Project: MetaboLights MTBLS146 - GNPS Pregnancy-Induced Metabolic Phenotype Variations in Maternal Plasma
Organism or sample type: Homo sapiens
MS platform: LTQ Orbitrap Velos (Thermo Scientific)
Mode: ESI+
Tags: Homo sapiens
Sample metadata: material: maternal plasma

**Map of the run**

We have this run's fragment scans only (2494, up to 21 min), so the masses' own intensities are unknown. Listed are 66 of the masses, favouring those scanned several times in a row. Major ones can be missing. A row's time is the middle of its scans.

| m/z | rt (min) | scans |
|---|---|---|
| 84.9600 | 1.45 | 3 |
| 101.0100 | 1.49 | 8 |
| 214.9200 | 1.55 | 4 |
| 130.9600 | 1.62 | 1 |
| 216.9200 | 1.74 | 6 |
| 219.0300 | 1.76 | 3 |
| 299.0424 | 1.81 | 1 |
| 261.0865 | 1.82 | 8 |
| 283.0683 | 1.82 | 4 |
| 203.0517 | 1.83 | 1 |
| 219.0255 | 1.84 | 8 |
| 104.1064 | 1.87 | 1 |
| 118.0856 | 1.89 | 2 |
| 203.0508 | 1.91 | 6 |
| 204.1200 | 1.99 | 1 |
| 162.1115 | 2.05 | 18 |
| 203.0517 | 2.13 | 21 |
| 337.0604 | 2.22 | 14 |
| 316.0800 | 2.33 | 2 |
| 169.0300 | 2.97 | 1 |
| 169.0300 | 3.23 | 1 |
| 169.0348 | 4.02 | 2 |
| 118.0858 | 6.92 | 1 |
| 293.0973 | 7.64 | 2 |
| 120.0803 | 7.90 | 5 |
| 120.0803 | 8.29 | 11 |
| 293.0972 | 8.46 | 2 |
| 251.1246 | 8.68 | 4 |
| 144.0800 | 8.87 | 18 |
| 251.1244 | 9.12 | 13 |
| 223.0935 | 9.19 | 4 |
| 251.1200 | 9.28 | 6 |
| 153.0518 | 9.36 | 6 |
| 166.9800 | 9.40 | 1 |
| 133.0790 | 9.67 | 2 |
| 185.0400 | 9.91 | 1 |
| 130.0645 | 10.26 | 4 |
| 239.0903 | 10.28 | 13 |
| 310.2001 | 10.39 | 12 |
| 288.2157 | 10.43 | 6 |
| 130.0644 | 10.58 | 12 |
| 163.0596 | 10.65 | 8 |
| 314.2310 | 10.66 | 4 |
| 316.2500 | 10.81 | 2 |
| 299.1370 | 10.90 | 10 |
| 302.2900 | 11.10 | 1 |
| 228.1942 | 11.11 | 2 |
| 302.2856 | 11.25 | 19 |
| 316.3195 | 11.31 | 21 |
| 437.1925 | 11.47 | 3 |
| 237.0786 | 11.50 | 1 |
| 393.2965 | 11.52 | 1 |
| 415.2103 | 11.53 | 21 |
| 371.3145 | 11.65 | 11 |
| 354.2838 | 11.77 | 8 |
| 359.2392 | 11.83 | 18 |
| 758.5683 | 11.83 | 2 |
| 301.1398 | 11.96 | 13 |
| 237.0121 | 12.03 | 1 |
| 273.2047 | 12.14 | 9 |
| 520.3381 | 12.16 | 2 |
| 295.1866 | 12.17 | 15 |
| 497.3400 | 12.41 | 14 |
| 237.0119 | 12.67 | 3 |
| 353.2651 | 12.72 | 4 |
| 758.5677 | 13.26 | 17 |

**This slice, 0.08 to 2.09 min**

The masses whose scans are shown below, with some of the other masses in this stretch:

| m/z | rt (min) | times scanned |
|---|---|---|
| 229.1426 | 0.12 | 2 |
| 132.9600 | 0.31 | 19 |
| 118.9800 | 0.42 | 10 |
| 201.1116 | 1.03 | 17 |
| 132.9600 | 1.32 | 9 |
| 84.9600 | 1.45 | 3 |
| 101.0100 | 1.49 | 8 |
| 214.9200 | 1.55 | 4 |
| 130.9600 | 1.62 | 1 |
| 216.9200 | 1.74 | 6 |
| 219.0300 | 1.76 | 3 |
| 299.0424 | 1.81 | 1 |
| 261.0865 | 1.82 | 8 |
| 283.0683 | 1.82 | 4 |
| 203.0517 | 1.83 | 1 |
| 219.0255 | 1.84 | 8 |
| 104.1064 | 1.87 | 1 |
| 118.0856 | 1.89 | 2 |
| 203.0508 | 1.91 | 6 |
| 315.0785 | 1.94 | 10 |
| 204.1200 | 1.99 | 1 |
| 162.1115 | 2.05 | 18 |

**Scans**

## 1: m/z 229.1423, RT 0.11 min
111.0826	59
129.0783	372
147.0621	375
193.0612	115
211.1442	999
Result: The ion is C12H21O4+. This scan alone may not settle the call. Much of the strong signal is not assigned to this ion.

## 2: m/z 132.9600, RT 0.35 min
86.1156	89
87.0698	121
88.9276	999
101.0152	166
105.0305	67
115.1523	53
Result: Likely inorganic or metal-containing ion. This scan alone may not settle the call. (p = 0.78)

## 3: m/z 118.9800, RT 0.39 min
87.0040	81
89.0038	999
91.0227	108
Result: Likely inorganic or metal-containing ion. This scan alone may not settle the call. (p = 0.78)

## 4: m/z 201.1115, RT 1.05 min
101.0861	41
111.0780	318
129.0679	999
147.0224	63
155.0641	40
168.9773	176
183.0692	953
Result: Best ion formula, uncertain: C10H17O4+. This scan alone may not settle the call. Much of the strong signal is not assigned to this ion.

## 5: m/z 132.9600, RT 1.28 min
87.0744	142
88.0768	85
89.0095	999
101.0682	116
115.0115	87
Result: Likely inorganic or metal-containing ion. This scan alone may not settle the call. (p = 0.78)

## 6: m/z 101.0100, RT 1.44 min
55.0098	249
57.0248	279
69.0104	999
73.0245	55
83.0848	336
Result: Likely inorganic or metal-containing ion. This scan alone may not settle the call. (p = 0.78)

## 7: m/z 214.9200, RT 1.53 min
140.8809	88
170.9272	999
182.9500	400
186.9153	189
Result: Likely inorganic or metal-containing ion. (p = 0.80)

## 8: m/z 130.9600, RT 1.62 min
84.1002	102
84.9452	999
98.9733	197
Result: Likely inorganic or metal-containing ion. (p = 0.65)

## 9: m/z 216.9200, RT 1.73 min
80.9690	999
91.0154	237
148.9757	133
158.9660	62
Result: Likely inorganic or metal-containing ion. (p = 0.80)

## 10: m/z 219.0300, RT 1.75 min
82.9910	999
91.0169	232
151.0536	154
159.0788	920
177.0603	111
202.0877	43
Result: Likely inorganic or metal-containing ion. This scan alone may not settle the call. (p = 0.78)

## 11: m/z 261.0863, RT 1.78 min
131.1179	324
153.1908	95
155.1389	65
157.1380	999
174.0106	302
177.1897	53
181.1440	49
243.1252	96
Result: Best ion formula, uncertain: C8H18N2NaO4S+. This scan alone may not settle the call. Much of the strong signal is not assigned to this ion.

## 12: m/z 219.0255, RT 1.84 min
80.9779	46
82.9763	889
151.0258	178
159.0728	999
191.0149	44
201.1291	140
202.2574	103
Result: Likely inorganic or metal-containing ion. This scan alone may not settle the call. (p = 0.76)

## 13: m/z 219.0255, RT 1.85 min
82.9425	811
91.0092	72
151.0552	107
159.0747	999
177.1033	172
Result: Likely inorganic or metal-containing ion. This scan alone may not settle the call. (p = 0.76)

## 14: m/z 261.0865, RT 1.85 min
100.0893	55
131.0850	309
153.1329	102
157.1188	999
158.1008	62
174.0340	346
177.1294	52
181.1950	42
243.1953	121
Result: The ion is C8H18N2NaO4S+. This scan alone may not settle the call.

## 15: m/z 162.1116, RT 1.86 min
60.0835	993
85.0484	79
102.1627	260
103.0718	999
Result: Best ion formula, uncertain: C7H16NO3+. This scan alone may not settle the call. Much of the strong signal is not assigned to this ion.

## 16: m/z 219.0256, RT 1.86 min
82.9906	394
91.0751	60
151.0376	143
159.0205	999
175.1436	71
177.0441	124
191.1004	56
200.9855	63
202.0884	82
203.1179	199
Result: Likely inorganic or metal-containing ion. This scan alone may not settle the call. (p = 0.78)

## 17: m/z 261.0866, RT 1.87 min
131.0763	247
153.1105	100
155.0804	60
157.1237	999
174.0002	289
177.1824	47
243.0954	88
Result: The ion is C8H18N2NaO4S+. This scan alone may not settle the call. Much of the strong signal is not assigned to this ion.

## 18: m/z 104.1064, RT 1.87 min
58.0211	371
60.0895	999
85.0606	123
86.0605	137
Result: Best ion formula, uncertain: C5H14NO+. This scan alone may not settle the call. Much of the strong signal is not assigned to this ion.

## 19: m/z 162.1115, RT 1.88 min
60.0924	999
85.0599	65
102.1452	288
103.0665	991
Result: Best ion formula, uncertain: C7H16NO3+. This scan alone may not settle the call. Much of the strong signal is not assigned to this ion.

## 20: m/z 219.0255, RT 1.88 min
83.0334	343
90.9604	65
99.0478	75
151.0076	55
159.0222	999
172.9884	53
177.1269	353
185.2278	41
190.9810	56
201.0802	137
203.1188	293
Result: Likely inorganic or metal-containing ion. This scan alone may not settle the call. (p = 0.77)

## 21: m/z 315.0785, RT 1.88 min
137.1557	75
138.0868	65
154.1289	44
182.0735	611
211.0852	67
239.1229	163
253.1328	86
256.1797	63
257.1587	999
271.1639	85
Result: Best ion formula, uncertain: C10H16N2NaO8+. This scan alone may not settle the call. Much of the strong signal is not assigned to this ion.

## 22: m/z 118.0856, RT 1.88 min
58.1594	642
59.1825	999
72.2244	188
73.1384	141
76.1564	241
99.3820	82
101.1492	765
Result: Best ion formula, uncertain: C5H12NO2+. This scan alone may not settle the call. Much of the strong signal is not assigned to this ion.

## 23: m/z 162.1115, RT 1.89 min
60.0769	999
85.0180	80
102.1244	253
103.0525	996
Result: Best ion formula, uncertain: C7H16NO3+. This scan alone may not settle the call. Much of the strong signal is not assigned to this ion.

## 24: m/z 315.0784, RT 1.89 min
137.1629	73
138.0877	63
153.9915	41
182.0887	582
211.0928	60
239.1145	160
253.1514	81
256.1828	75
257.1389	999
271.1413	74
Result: Best ion formula, uncertain: C10H16N2NaO8+. This scan alone may not settle the call. Much of the strong signal is not assigned to this ion.

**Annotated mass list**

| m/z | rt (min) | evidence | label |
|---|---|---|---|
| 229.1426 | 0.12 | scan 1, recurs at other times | probably C12H21O4+ (the spectrum may be mixed) (perhaps background, or a peak's tail) |
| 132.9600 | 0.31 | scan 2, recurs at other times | probably an inorganic or metal-containing ion (perhaps background, or a peak's tail) |
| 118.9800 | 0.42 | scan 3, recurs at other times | probably an inorganic or metal-containing ion (perhaps background, or a peak's tail) |
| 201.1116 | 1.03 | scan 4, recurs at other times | tentatively C10H17O4+ (the spectrum may be mixed) (perhaps background, or a peak's tail) |
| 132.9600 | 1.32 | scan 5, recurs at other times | probably an inorganic or metal-containing ion (perhaps background, or a peak's tail) |
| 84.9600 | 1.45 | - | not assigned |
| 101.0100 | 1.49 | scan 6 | probably an inorganic or metal-containing ion |
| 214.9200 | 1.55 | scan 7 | probably an inorganic or metal-containing ion |
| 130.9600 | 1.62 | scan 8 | probably an inorganic or metal-containing ion |
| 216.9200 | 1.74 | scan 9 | probably an inorganic or metal-containing ion |
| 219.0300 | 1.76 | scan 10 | probably an inorganic or metal-containing ion |
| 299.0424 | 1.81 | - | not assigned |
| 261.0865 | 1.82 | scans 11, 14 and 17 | tentatively C8H18N2NaO4S+ (the spectrum may be mixed) |
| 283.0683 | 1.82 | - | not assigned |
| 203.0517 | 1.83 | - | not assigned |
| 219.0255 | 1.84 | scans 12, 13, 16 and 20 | probably an inorganic or metal-containing ion |
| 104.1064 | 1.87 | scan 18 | tentatively C5H14NO+ (the spectrum may be mixed) |
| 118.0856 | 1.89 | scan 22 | tentatively C5H12NO2+ (the spectrum may be mixed) |
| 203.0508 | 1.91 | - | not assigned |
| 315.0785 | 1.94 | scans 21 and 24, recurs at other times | tentatively C10H16N2NaO8+ (the spectrum may be mixed) (perhaps background, or a peak's tail) |
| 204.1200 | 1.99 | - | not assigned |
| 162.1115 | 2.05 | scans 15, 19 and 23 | tentatively C7H16NO3+ (the spectrum may be mixed) |